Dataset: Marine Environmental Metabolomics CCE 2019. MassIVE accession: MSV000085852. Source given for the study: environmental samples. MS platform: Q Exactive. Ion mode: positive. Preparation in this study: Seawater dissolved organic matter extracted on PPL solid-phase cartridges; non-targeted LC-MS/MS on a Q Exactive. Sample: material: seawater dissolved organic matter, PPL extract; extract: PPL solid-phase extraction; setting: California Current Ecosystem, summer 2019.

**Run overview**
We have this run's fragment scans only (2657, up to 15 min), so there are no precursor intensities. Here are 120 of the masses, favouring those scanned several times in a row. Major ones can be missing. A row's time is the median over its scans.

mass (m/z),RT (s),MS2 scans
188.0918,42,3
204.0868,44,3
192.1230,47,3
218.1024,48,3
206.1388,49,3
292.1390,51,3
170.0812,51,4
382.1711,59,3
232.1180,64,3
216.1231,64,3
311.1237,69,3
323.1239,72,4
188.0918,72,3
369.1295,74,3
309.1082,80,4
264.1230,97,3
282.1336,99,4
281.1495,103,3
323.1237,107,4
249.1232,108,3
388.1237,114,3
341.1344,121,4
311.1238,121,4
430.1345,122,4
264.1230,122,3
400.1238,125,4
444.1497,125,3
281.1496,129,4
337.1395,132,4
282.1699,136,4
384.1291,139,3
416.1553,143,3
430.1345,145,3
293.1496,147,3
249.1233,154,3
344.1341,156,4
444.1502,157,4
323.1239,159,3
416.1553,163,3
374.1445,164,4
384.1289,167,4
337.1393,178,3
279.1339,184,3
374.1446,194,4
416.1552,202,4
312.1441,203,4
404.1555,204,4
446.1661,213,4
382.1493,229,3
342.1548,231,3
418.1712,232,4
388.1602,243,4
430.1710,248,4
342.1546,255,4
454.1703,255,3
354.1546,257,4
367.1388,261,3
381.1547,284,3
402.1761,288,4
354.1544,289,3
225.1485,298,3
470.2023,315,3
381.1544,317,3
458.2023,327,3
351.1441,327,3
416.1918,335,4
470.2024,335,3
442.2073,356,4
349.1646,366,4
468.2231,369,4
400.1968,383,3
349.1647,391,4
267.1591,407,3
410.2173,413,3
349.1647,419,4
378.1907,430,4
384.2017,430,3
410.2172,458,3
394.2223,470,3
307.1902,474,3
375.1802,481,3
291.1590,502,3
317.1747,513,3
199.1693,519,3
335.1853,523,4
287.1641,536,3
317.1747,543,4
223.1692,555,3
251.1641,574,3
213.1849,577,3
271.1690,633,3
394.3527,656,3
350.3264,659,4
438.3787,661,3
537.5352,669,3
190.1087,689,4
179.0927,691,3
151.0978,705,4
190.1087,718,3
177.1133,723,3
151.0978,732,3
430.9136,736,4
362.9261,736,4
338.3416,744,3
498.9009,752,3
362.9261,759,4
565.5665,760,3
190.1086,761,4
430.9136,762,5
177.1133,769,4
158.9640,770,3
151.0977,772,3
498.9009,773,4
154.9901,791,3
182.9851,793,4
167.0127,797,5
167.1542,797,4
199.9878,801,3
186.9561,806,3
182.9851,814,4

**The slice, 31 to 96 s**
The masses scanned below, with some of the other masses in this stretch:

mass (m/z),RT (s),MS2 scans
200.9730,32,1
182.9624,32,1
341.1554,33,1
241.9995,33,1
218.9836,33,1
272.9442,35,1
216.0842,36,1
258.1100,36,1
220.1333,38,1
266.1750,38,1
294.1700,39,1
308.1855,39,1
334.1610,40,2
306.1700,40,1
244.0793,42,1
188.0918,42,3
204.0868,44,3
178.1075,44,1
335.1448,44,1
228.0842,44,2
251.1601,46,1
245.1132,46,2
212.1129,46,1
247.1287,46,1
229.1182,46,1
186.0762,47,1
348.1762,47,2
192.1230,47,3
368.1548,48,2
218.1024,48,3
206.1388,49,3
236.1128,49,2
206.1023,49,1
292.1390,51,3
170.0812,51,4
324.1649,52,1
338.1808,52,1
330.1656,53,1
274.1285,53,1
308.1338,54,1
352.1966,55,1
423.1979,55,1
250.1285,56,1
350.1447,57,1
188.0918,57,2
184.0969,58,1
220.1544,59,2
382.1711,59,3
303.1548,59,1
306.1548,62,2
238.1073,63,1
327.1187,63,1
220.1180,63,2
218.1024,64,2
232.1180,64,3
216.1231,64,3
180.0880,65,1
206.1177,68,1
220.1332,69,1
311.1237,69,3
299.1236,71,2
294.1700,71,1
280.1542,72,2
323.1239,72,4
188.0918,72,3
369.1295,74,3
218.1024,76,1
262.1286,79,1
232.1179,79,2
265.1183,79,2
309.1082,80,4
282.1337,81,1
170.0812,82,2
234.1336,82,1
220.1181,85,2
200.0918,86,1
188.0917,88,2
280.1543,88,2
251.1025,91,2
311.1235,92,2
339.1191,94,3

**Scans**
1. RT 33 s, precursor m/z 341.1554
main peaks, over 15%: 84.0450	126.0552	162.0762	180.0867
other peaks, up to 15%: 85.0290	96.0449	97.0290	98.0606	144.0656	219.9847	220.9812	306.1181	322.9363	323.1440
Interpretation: Likely formula C12H24N2O9 ([M+H]+, ion C12H25N2O9+).
Peaks:
m/z 306.1181 C12H20NO8+
m/z 180.0867 C6H14NO5+
m/z 162.0762 C6H12NO4+
m/z 144.0656 C6H10NO3+
m/z 126.0552 C6H8NO2+
m/z 98.0606 C5H8NO+
m/z 96.0449 C5H6NO+
m/z 85.0290 C4H5O2+
m/z 84.0450 C4H6NO+

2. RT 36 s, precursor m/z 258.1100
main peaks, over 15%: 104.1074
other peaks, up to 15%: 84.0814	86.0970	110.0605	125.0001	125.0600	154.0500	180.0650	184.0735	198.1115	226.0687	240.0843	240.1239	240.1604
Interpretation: Ion formula C8H21NO6P+; adduct and structure open.
Peaks:
m/z 184.0735 C5H15NO4P+
m/z 125.0001 C2H6O4P+
m/z 104.1074 C5H14NO+
m/z 86.0970 C5H12N+
m/z 84.0814 C5H10N+

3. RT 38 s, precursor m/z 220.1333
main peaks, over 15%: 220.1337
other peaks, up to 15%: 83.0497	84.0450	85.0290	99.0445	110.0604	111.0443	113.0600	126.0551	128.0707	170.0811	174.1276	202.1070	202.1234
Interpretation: Ion formula C13H18NO2+; adduct and structure open.
Peaks:
m/z 220.1337 C13H18NO2+ (precursor)
m/z 202.1234 C13H16NO+
m/z 174.1276 C12H16N+
m/z 128.0707 C6H10NO2+
m/z 126.0551 C6H8NO2+
m/z 113.0600 C6H9O2+
m/z 111.0443 C6H7O2+
m/z 110.0604 C6H8NO+
m/z 99.0445 C5H7O2+
m/z 85.0290 C4H5O2+
m/z 84.0450 C4H6NO+
m/z 83.0497 C5H7O+

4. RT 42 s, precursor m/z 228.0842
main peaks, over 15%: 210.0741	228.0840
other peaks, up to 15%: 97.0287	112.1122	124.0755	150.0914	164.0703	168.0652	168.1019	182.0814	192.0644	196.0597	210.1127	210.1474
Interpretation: Likely formula C8H15NO5 ([M+Na]+, ion C8H15NNaO5+).
Peaks:
m/z 228.0840 C8H15NNaO5+ (precursor)
m/z 210.0741 C8H13NNaO4+
m/z 168.0652 C8H10NO3+
m/z 124.0755 C7H10NO+
m/z 97.0287 C5H5O2+

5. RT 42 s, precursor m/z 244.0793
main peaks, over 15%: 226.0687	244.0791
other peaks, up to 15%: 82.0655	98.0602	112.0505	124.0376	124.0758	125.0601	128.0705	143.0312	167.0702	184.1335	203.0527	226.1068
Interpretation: Likely formula C8H15NO6 ([M+Na]+, ion C8H15NNaO6+). Class: Organooxygen compounds.
Peaks:
m/z 244.0791 C8H15NNaO6+ (precursor)
m/z 226.0687 C8H13NNaO5+
m/z 203.0527 C6H12NaO6+
m/z 143.0312 C4H8NaO4+
m/z 128.0705 C6H10NO2+
m/z 125.0601 C7H9O2+
m/z 124.0758 C7H10NO+
m/z 124.0376 C4H7NNaO2+
m/z 98.0602 C5H8NO+
m/z 82.0655 C5H8N+

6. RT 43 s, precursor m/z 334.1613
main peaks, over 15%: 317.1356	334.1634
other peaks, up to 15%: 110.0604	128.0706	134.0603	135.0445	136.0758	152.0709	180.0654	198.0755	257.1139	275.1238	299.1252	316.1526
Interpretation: Likely formula C13H23N3O7 ([M+H]+, ion C13H24N3O7+).
Peaks:
m/z 334.1634 C13H24N3O7+ (precursor)
m/z 317.1356 C13H21N2O7+
m/z 299.1252 C13H19N2O6+
m/z 275.1238 C11H19N2O6+
m/z 257.1139 C11H17N2O5+
m/z 180.0654 C9H10NO3+
m/z 152.0709 C8H10NO2+
m/z 136.0758 C8H10NO+
m/z 135.0445 C8H7O2+
m/z 134.0603 C8H8NO+
m/z 128.0706 C6H10NO2+
m/z 110.0604 C6H8NO+

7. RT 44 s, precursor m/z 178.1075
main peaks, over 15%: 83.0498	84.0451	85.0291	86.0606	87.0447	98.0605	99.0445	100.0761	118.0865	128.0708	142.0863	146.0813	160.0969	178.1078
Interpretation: Likely formula C7H15NO4 ([M+H]+, ion C7H16NO4+).
Peaks:
m/z 178.1078 C7H16NO4+ (precursor)
m/z 160.0969 C7H14NO3+
m/z 146.0813 C6H12NO3+
m/z 142.0863 C7H12NO2+
m/z 128.0708 C6H10NO2+
m/z 118.0865 C5H12NO2+
m/z 100.0761 C5H10NO+
m/z 99.0445 C5H7O2+
m/z 98.0605 C5H8NO+
m/z 87.0447 C4H7O2+
m/z 86.0606 C4H8NO+
m/z 85.0291 C4H5O2+
m/z 84.0451 C4H6NO+
m/z 83.0498 C5H7O+

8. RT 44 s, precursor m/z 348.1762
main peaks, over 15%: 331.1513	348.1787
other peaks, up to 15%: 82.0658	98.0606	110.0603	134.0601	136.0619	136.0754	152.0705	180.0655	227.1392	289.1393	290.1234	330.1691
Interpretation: Best ion formula, uncertain: C14H26N3O7+. A better scan would help confirm this.
Peaks:
m/z 348.1787 C14H26N3O7+ (precursor)
m/z 331.1513 C14H23N2O7+
m/z 290.1234 C12H20NO7+
m/z 289.1393 C12H21N2O6+
m/z 227.1392 C11H19N2O3+
m/z 180.0655 C9H10NO3+
m/z 152.0705 C8H10NO2+
m/z 136.0754 C8H10NO+
m/z 134.0601 C8H8NO+
m/z 110.0603 C6H8NO+
m/z 98.0606 C5H8NO+
m/z 82.0658 C5H8N+

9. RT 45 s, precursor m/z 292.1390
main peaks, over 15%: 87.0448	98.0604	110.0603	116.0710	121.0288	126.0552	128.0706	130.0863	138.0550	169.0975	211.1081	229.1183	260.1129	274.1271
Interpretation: Best ion formula, uncertain: C12H22NO7+.
Peaks:
m/z 260.1129 C11H18NO6+
m/z 138.0550 C7H8NO2+
m/z 130.0863 C6H12NO2+
m/z 128.0706 C6H10NO2+
m/z 126.0552 C6H8NO2+
m/z 121.0288 C7H5O2+
m/z 116.0710 C5H10NO2+
m/z 110.0603 C6H8NO+
m/z 98.0604 C5H8NO+
m/z 87.0448 C4H7O2+

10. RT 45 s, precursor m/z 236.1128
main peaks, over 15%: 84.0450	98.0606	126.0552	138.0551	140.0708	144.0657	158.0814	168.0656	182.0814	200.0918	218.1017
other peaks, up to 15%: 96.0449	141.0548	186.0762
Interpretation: Likely Methyl 2-acetamido-2-deoxy-glucopyranoside, COC1OC(CO)C(O)C(O)C1NC(C)=O or a close isomer (C9H17NO6, [M+H]+). Class: Organooxygen compounds.
Peaks:
m/z 200.0918 C9H14NO4+
m/z 186.0762 C8H12NO4+
m/z 182.0814 C9H12NO3+
m/z 168.0656 C8H10NO3+
m/z 158.0814 C7H12NO3+
m/z 144.0657 C6H10NO3+
m/z 141.0548 C7H9O3+
m/z 140.0708 C7H10NO2+
m/z 138.0551 C7H8NO2+
m/z 126.0552 C6H8NO2+
m/z 98.0606 C5H8NO+
m/z 96.0449 C5H6NO+
m/z 84.0450 C4H6NO+

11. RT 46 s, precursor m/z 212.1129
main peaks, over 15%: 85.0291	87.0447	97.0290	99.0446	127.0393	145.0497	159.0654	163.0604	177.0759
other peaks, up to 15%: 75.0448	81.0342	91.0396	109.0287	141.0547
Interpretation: Likely formula C7H14O6 ([M+NH4]+, ion C7H18NO6+). Class: Organooxygen compounds.
Possible structures for C7H14O6 [M+NH4]+ (probability):
Methyl beta-galactoside, COC1OC(CO)C(O)C(O)C1O 49%
1-(5-hydroxy-4-methoxy-1,3-dioxan-2-yl)ethane-1,2-diol, COC1OC(C(O)CO)OCC1O 11%
not listed 40%
Peaks:
m/z 177.0759 C7H13O5+
m/z 163.0604 C6H11O5+
m/z 159.0654 C7H11O4+
m/z 145.0497 C6H9O4+
m/z 141.0547 C7H9O3+
m/z 127.0393 C6H7O3+
m/z 109.0287 C6H5O2+
m/z 99.0446 C5H7O2+
m/z 97.0290 C5H5O2+
m/z 91.0396 C3H7O3+
m/z 87.0447 C4H7O2+
m/z 85.0291 C4H5O2+
m/z 81.0342 C5H5O+
m/z 75.0448 C3H7O2+

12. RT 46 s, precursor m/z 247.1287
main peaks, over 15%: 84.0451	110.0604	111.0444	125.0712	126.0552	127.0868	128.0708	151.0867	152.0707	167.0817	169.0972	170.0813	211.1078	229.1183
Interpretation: Ion formula C10H19N2O5+; adduct and structure open.
Peaks:
m/z 229.1183 C10H17N2O4+
m/z 211.1078 C10H15N2O3+
m/z 170.0813 C8H12NO3+
m/z 169.0972 C8H13N2O2+
m/z 167.0817 C8H11N2O2+
m/z 152.0707 C8H10NO2+
m/z 151.0867 C8H11N2O+
m/z 128.0708 C6H10NO2+
m/z 127.0868 C6H11N2O+
m/z 126.0552 C6H8NO2+
m/z 125.0712 C6H9N2O+
m/z 111.0444 C6H7O2+
m/z 110.0604 C6H8NO+
m/z 84.0451 C4H6NO+

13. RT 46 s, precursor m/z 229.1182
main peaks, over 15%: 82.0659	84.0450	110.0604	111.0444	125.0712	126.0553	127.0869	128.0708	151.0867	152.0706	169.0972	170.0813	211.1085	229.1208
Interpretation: Ion formula C10H17N2O4+; adduct and structure open.
Peaks:
m/z 229.1208 C10H17N2O4+ (precursor)
m/z 211.1085 C10H15N2O3+
m/z 170.0813 C8H12NO3+
m/z 169.0972 C8H13N2O2+
m/z 152.0706 C8H10NO2+
m/z 151.0867 C8H11N2O+
m/z 128.0708 C6H10NO2+
m/z 127.0869 C6H11N2O+
m/z 126.0553 C6H8NO2+
m/z 125.0712 C6H9N2O+
m/z 111.0444 C6H7O2+
m/z 110.0604 C6H8NO+
m/z 84.0450 C4H6NO+
m/z 82.0659 C5H8N+

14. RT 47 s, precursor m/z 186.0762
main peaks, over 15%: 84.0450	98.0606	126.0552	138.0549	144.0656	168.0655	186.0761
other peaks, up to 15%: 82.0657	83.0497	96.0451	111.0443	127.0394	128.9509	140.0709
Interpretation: Ion formula C8H12NO4+; adduct and structure open. Possibly formed in the source.
Peaks:
m/z 186.0761 C8H12NO4+ (precursor)
m/z 168.0655 C8H10NO3+
m/z 144.0656 C6H10NO3+
m/z 140.0709 C7H10NO2+
m/z 138.0549 C7H8NO2+
m/z 127.0394 C6H7O3+
m/z 126.0552 C6H8NO2+
m/z 111.0443 C6H7O2+
m/z 98.0606 C5H8NO+
m/z 96.0451 C5H6NO+
m/z 84.0450 C4H6NO+
m/z 83.0497 C5H7O+
m/z 82.0657 C5H8N+

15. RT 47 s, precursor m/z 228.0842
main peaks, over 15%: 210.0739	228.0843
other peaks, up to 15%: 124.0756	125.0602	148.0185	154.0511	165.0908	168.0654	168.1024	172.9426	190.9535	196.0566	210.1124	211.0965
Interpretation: Likely formula C8H15NO5 ([M+Na]+, ion C8H15NNaO5+).
Possible structures for C8H15NO5 [M+Na]+ (probability):
3-acetyloxy-2-(2-hydroxypropylamino)propanoic acid, CC(=O)OCC(NCC(C)O)C(=O)O 12%
not listed 88%
Peaks:
m/z 228.0843 C8H15NNaO5+ (precursor)
m/z 210.0739 C8H13NNaO4+
m/z 168.0654 C8H10NO3+
m/z 154.0511 C7H8NO3+
m/z 125.0602 C7H9O2+
m/z 124.0756 C7H10NO+

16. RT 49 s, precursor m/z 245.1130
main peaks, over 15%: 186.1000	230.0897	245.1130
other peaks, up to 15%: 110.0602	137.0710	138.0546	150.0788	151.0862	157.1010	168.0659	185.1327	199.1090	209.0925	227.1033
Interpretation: [M+H]+ of C10H16N2O5, probably Palythine, COC1=C(NCC(=O)O)CC(O)(CO)CC1=N. Class: Carboxylic acids and derivatives.
Possible structures for C10H16N2O5 [M+H]+ (probability):
Palythine, COC1=C(NCC(=O)O)CC(O)(CO)CC1=N 76%
not listed 24%
Peaks:
m/z 245.1130 C10H17N2O5+ (precursor)
m/z 230.0897 C9H14N2O5+•
m/z 227.1033 C10H15N2O4+
m/z 209.0925 C10H13N2O3+
m/z 199.1090 C9H15N2O3+
m/z 168.0659 C8H10NO3+
m/z 151.0862 C8H11N2O+
m/z 138.0546 C7H8NO2+
m/z 137.0710 C7H9N2O+
m/z 110.0602 C6H8NO+

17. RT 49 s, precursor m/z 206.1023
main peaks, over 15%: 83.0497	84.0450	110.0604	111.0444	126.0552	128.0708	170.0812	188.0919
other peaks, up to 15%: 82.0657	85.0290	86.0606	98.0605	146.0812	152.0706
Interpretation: Appears at about the same time as scan 4, and together they fit one molecule, C8H15NO5, as [M+Na]+ there and [M+H]+ here. So this ion is probably C8H16NO5+.
Peaks:
m/z 188.0919 C8H14NO4+
m/z 170.0812 C8H12NO3+
m/z 152.0706 C8H10NO2+
m/z 146.0812 C6H12NO3+
m/z 128.0708 C6H10NO2+
m/z 126.0552 C6H8NO2+
m/z 111.0444 C6H7O2+
m/z 110.0604 C6H8NO+
m/z 98.0605 C5H8NO+
m/z 86.0606 C4H8NO+
m/z 85.0290 C4H5O2+
m/z 84.0450 C4H6NO+
m/z 83.0497 C5H7O+
m/z 82.0657 C5H8N+

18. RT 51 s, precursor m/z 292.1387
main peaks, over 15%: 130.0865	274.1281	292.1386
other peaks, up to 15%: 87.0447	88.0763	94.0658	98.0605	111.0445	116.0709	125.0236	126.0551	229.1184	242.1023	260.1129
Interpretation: Ion formula C12H22NO7+; adduct and structure open.
Peaks:
m/z 292.1386 C12H22NO7+ (precursor)
m/z 260.1129 C11H18NO6+
m/z 242.1023 C11H16NO5+
m/z 130.0865 C6H12NO2+
m/z 126.0551 C6H8NO2+
m/z 125.0236 C6H5O3+
m/z 116.0709 C5H10NO2+
m/z 111.0445 C6H7O2+
m/z 98.0605 C5H8NO+
m/z 94.0658 C6H8N+
m/z 88.0763 C4H10NO+
m/z 87.0447 C4H7O2+

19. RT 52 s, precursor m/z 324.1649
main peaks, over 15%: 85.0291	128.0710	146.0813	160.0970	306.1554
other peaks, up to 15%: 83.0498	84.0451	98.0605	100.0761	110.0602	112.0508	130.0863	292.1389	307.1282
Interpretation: Ion formula C13H26NO8+; adduct and structure open.
Peaks:
m/z 306.1554 C13H24NO7+
m/z 160.0970 C7H14NO3+
m/z 146.0813 C6H12NO3+
m/z 130.0863 C6H12NO2+
m/z 128.0710 C6H10NO2+
m/z 110.0602 C6H8NO+
m/z 100.0761 C5H10NO+
m/z 98.0605 C5H8NO+
m/z 85.0291 C4H5O2+
m/z 84.0451 C4H6NO+
m/z 83.0498 C5H7O+

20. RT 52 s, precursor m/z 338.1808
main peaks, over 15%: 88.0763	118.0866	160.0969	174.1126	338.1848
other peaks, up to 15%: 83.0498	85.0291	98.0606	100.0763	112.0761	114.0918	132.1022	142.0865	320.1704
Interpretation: Ion formula C14H28NO8+; adduct and structure open.
Peaks:
m/z 338.1848 C14H28NO8+ (precursor)
m/z 320.1704 C14H26NO7+
m/z 174.1126 C8H16NO3+
m/z 160.0969 C7H14NO3+
m/z 142.0865 C7H12NO2+
m/z 132.1022 C6H14NO2+
m/z 118.0866 C5H12NO2+
m/z 114.0918 C6H12NO+
m/z 112.0761 C6H10NO+
m/z 100.0763 C5H10NO+
m/z 98.0606 C5H8NO+
m/z 88.0763 C4H10NO+
m/z 85.0291 C4H5O2+
m/z 83.0498 C5H7O+

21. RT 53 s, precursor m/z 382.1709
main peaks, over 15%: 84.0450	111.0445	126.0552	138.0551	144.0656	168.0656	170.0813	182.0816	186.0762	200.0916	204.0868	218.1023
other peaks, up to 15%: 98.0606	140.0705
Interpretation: Likely formula C15H27NO10 ([M+H]+, ion C15H28NO10+). Class: Organooxygen compounds.
Peaks:
m/z 218.1023 C9H16NO5+
m/z 204.0868 C8H14NO5+
m/z 200.0916 C9H14NO4+
m/z 186.0762 C8H12NO4+
m/z 182.0816 C9H12NO3+
m/z 170.0813 C8H12NO3+
m/z 168.0656 C8H10NO3+
m/z 144.0656 C6H10NO3+
m/z 140.0705 C7H10NO2+
m/z 138.0551 C7H8NO2+
m/z 126.0552 C6H8NO2+
m/z 111.0445 C6H7O2+
m/z 98.0606 C5H8NO+
m/z 84.0450 C4H6NO+

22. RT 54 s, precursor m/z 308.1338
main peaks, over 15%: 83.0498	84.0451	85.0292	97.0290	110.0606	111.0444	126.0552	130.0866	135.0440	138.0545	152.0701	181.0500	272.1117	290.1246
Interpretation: Ion formula C12H22NO8+; adduct and structure open.
Peaks:
m/z 290.1246 C12H20NO7+
m/z 181.0500 C9H9O4+
m/z 152.0701 C8H10NO2+
m/z 138.0545 C7H8NO2+
m/z 135.0440 C8H7O2+
m/z 130.0866 C6H12NO2+
m/z 126.0552 C6H8NO2+
m/z 111.0444 C6H7O2+
m/z 110.0606 C6H8NO+
m/z 97.0290 C5H5O2+
m/z 85.0292 C4H5O2+
m/z 84.0451 C4H6NO+
m/z 83.0498 C5H7O+

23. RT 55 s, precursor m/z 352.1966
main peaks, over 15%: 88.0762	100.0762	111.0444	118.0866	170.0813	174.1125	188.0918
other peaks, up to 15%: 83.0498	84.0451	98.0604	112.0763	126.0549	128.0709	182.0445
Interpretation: Likely formula C15H29NO8 ([M+H]+, ion C15H30NO8+). Class: Organooxygen compounds.
Peaks:
m/z 188.0918 C8H14NO4+
m/z 182.0445 C8H8NO4+
m/z 174.1125 C8H16NO3+
m/z 170.0813 C8H12NO3+
m/z 128.0709 C6H10NO2+
m/z 126.0549 C6H8NO2+
m/z 118.0866 C5H12NO2+
m/z 112.0763 C6H10NO+
m/z 111.0444 C6H7O2+
m/z 100.0762 C5H10NO+
m/z 98.0604 C5H8NO+
m/z 88.0762 C4H10NO+
m/z 84.0451 C4H6NO+
m/z 83.0498 C5H7O+

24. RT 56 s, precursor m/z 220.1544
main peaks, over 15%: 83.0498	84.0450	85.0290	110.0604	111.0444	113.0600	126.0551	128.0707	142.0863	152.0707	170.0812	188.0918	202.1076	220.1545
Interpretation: Likely formula C10H21NO4 ([M+H]+, ion C10H22NO4+).
Peaks:
m/z 220.1545 C10H22NO4+ (precursor)
m/z 142.0863 C7H12NO2+
m/z 113.0600 C6H9O2+
m/z 111.0444 C6H7O2+
m/z 110.0604 C6H8NO+
m/z 85.0290 C4H5O2+
m/z 84.0450 C4H6NO+
m/z 83.0498 C5H7O+

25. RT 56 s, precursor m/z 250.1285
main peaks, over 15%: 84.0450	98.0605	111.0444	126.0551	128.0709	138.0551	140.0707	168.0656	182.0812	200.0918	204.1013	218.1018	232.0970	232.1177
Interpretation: Likely formula C10H19NO6 ([M+H]+, ion C10H20NO6+). Class: Organooxygen compounds.
Peaks:
m/z 232.1177 C10H18NO5+
m/z 200.0918 C9H14NO4+
m/z 182.0812 C9H12NO3+
m/z 168.0656 C8H10NO3+
m/z 140.0707 C7H10NO2+
m/z 138.0551 C7H8NO2+
m/z 128.0709 C6H10NO2+
m/z 126.0551 C6H8NO2+
m/z 111.0444 C6H7O2+
m/z 98.0605 C5H8NO+
m/z 84.0450 C4H6NO+

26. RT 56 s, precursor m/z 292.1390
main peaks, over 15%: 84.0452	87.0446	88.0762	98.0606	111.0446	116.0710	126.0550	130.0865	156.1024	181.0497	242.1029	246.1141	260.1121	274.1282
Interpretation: Ion formula C12H22NO7+; adduct and structure open.
Peaks:
m/z 242.1029 C11H16NO5+
m/z 181.0497 C9H9O4+
m/z 156.1024 C8H14NO2+
m/z 130.0865 C6H12NO2+
m/z 126.0550 C6H8NO2+
m/z 116.0710 C5H10NO2+
m/z 111.0446 C6H7O2+
m/z 98.0606 C5H8NO+
m/z 88.0762 C4H10NO+
m/z 87.0446 C4H7O2+
m/z 84.0452 C4H6NO+

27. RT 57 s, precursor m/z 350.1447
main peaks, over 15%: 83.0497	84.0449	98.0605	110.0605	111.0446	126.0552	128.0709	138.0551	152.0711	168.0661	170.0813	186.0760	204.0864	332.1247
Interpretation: Ion formula C14H24NO9+; adduct and structure open.
Peaks:
m/z 204.0864 C8H14NO5+
m/z 186.0760 C8H12NO4+
m/z 170.0813 C8H12NO3+
m/z 168.0661 C8H10NO3+
m/z 152.0711 C8H10NO2+
m/z 138.0551 C7H8NO2+
m/z 128.0709 C6H10NO2+
m/z 126.0552 C6H8NO2+
m/z 111.0446 C6H7O2+
m/z 110.0605 C6H8NO+
m/z 98.0605 C5H8NO+
m/z 84.0449 C4H6NO+
m/z 83.0497 C5H7O+

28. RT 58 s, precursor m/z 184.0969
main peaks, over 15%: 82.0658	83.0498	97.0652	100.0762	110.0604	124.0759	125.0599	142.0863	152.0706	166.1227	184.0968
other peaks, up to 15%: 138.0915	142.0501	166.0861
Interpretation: Ion formula C9H14NO3+; adduct and structure open.
Peaks:
m/z 184.0968 C9H14NO3+ (precursor)
m/z 166.0861 C9H12NO2+
m/z 152.0706 C8H10NO2+
m/z 142.0863 C7H12NO2+
m/z 142.0501 C6H8NO3+
m/z 138.0915 C8H12NO+
m/z 125.0599 C7H9O2+
m/z 124.0759 C7H10NO+
m/z 110.0604 C6H8NO+
m/z 100.0762 C5H10NO+
m/z 97.0652 C6H9O+
m/z 83.0498 C5H7O+
m/z 82.0658 C5H8N+

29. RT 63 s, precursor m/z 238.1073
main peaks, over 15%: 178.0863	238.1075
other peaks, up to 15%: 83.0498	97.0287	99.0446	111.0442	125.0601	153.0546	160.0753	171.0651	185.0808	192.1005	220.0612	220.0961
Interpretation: Likely formula C12H15NO4 ([M+H]+, ion C12H16NO4+).
Peaks:
m/z 238.1075 C12H16NO4+ (precursor)
m/z 185.0808 C9H13O4+
m/z 178.0863 C10H12NO2+
m/z 171.0651 C8H11O4+
m/z 160.0753 C10H10NO+
m/z 99.0446 C5H7O2+
m/z 83.0498 C5H7O+

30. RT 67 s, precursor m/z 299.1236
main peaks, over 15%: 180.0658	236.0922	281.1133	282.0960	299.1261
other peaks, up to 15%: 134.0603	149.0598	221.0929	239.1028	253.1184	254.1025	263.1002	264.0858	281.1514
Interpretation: Ion formula C13H19N2O6+; adduct and structure open.
Peaks:
m/z 299.1261 C13H19N2O6+ (precursor)
m/z 281.1133 C13H17N2O5+
m/z 254.1025 C12H16NO5+
m/z 253.1184 C12H17N2O4+
m/z 239.1028 C11H15N2O4+
m/z 236.0922 C12H14NO4+
m/z 221.0929 C11H13N2O3+
m/z 180.0658 C9H10NO3+
m/z 149.0598 C9H9O2+
m/z 134.0603 C8H8NO+

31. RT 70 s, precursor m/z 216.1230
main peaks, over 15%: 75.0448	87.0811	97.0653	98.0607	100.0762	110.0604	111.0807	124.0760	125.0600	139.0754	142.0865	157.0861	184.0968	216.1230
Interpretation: Ion formula C10H18NO4+; adduct and structure open.
Peaks:
m/z 216.1230 C10H18NO4+ (precursor)
m/z 184.0968 C9H14NO3+
m/z 157.0861 C8H13O3+
m/z 142.0865 C7H12NO2+
m/z 139.0754 C8H11O2+
m/z 125.0600 C7H9O2+
m/z 124.0760 C7H10NO+
m/z 111.0807 C7H11O+
m/z 110.0604 C6H8NO+
m/z 100.0762 C5H10NO+
m/z 98.0607 C5H8NO+
m/z 97.0653 C6H9O+
m/z 87.0811 C5H11O+
m/z 75.0448 C3H7O2+

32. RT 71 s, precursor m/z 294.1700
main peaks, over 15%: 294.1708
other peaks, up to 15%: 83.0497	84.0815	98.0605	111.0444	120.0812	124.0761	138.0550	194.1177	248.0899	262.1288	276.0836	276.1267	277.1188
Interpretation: Ion formula C16H24NO4+; adduct and structure open.
Peaks:
m/z 294.1708 C16H24NO4+ (precursor)
m/z 194.1177 C11H16NO2+
m/z 138.0550 C7H8NO2+
m/z 124.0761 C7H10NO+
m/z 120.0812 C8H10N+
m/z 111.0444 C6H7O2+
m/z 98.0605 C5H8NO+
m/z 84.0815 C5H10N+
m/z 83.0497 C5H7O+

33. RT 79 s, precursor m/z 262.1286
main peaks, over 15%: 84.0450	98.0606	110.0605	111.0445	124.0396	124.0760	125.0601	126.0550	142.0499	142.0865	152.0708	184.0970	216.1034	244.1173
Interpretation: Likely formula C11H19NO6 ([M+H]+, ion C11H20NO6+).
Peaks:
m/z 184.0970 C9H14NO3+
m/z 152.0708 C8H10NO2+
m/z 142.0865 C7H12NO2+
m/z 142.0499 C6H8NO3+
m/z 126.0550 C6H8NO2+
m/z 125.0601 C7H9O2+
m/z 124.0760 C7H10NO+
m/z 124.0396 C6H6NO2+
m/z 111.0445 C6H7O2+
m/z 110.0605 C6H8NO+
m/z 98.0606 C5H8NO+
m/z 84.0450 C4H6NO+

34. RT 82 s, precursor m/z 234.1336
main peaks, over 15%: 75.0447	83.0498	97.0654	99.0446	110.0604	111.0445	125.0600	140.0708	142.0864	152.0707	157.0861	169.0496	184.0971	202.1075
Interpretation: Likely formula C10H19NO5 ([M+H]+, ion C10H20NO5+). Class: Organooxygen compounds.
Peaks:
m/z 202.1075 C9H16NO4+
m/z 184.0971 C9H14NO3+
m/z 157.0861 C8H13O3+
m/z 152.0707 C8H10NO2+
m/z 142.0864 C7H12NO2+
m/z 140.0708 C7H10NO2+
m/z 125.0600 C7H9O2+
m/z 111.0445 C6H7O2+
m/z 110.0604 C6H8NO+
m/z 99.0446 C5H7O2+
m/z 97.0654 C6H9O+
m/z 83.0498 C5H7O+
m/z 75.0447 C3H7O2+

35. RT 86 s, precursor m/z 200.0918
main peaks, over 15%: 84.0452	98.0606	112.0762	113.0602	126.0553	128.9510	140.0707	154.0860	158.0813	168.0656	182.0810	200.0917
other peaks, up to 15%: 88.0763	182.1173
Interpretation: Ion formula C9H14NO4+; adduct and structure open.
Peaks:
m/z 200.0917 C9H14NO4+ (precursor)
m/z 182.0810 C9H12NO3+
m/z 168.0656 C8H10NO3+
m/z 158.0813 C7H12NO3+
m/z 154.0860 C8H12NO2+
m/z 140.0707 C7H10NO2+
m/z 126.0553 C6H8NO2+
m/z 113.0602 C6H9O2+
m/z 112.0762 C6H10NO+
m/z 98.0606 C5H8NO+
m/z 88.0763 C4H10NO+
m/z 84.0452 C4H6NO+

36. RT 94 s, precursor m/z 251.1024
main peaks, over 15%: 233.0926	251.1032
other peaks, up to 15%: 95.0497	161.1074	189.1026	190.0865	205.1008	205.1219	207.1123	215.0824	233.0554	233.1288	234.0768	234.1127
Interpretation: Ion formula C12H15N2O4+; adduct and structure open.
Peaks:
m/z 251.1032 C12H15N2O4+ (precursor)
m/z 234.0768 C12H12NO4+
m/z 233.0926 C12H13N2O3+
m/z 215.0824 C12H11N2O2+
m/z 190.0865 C11H12NO2+
m/z 189.1026 C11H13N2O+
m/z 161.1074 C10H13N2+
m/z 95.0497 C6H7O+

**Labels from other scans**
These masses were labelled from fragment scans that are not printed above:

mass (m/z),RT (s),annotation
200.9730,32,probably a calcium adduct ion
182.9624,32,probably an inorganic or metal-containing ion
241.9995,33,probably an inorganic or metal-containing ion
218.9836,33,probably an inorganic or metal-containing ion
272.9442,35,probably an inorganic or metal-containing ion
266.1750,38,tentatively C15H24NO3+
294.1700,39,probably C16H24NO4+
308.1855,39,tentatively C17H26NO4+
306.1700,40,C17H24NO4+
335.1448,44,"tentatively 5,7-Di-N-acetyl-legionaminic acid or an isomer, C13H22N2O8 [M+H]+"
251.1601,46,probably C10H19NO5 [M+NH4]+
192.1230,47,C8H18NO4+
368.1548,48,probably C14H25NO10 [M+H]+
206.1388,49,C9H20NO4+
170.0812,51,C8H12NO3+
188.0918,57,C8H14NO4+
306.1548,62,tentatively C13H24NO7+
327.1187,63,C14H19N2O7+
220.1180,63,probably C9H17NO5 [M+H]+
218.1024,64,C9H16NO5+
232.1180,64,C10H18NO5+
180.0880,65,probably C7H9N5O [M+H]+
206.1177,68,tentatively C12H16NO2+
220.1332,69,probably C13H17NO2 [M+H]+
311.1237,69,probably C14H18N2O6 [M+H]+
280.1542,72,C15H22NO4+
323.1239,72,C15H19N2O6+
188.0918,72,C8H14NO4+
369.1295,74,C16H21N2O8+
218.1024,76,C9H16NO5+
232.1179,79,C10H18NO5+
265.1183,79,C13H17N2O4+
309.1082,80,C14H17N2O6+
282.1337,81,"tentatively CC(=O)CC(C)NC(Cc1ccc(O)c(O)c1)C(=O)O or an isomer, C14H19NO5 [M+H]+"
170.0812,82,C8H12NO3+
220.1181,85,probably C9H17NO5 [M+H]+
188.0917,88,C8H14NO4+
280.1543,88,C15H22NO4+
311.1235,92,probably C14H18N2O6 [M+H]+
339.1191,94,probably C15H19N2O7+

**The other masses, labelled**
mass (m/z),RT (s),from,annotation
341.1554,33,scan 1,probably C12H24N2O9 [M+H]+
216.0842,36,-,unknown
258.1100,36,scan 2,C8H21NO6P+
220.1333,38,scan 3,C13H18NO2+
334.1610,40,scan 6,probably C13H23N3O7 [M+H]+
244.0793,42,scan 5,probably C8H15NO6 [M+Na]+
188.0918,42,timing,probably [M+H-H2O]+ of the molecule that gives 228.0842 (C8H15NO5)
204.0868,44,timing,probably [M+H-H2O]+ of the molecule that gives 244.0793 (C8H15NO6)
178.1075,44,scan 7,probably C7H15NO4 [M+H]+
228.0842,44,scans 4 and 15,probably C8H15NO5 [M+Na]+
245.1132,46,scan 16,"likely Palythine, C10H16N2O5 [M+H]+"
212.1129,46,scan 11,probably C7H14O6 [M+NH4]+
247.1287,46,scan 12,C10H19N2O5+
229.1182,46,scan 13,C10H17N2O4+
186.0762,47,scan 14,C8H12NO4+
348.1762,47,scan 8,tentatively C14H26N3O7+
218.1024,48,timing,probably [M+H-H2O]+ of the molecule that gives 236.1128 (likely Methyl 2-acetamido-2-deoxy-glucopyranoside or an isomer)
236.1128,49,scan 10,"likely Methyl 2-acetamido-2-deoxy-glucopyranoside or an isomer, C9H17NO6 [M+H]+"
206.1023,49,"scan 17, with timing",probably [M+H]+ of the molecule that gives 228.0842 (C8H15NO5)
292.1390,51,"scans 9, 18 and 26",tentatively C12H22NO7+
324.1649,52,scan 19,C13H26NO8+
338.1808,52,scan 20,C14H28NO8+
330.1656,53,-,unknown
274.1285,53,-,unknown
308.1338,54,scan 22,C12H22NO8+
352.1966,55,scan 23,probably C15H29NO8 [M+H]+
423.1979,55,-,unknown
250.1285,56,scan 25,probably C10H19NO6 [M+H]+
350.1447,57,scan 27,C14H24NO9+
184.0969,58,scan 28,C9H14NO3+
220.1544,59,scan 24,probably C10H21NO4 [M+H]+
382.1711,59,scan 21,probably C15H27NO10 [M+H]+
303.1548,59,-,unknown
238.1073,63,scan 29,probably C12H15NO4 [M+H]+
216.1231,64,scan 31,C10H18NO4+
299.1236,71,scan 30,C13H19N2O6+
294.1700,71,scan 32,C16H24NO4+
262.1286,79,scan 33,probably C11H19NO6 [M+H]+
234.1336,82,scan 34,probably C10H19NO5 [M+H]+
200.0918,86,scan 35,C9H14NO4+
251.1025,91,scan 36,C12H15N2O4+

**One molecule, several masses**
- At 42 s, 2 masses probably come from one molecule, C8H15NO6: 244.0793 [M+Na]+ and 204.0868 [M+H-H2O]+.
- At 44 s, 3 masses probably come from one molecule, C8H15NO5: 228.0842 [M+Na]+, 206.1023 [M+H]+ and 188.0918 [M+H-H2O]+.
- At 49 s, 2 masses probably come from one molecule, likely Methyl 2-acetamido-2-deoxy-glucopyranoside or an isomer (C9H17NO6): 236.1128 [M+H]+ and 218.1024 [M+H-H2O]+.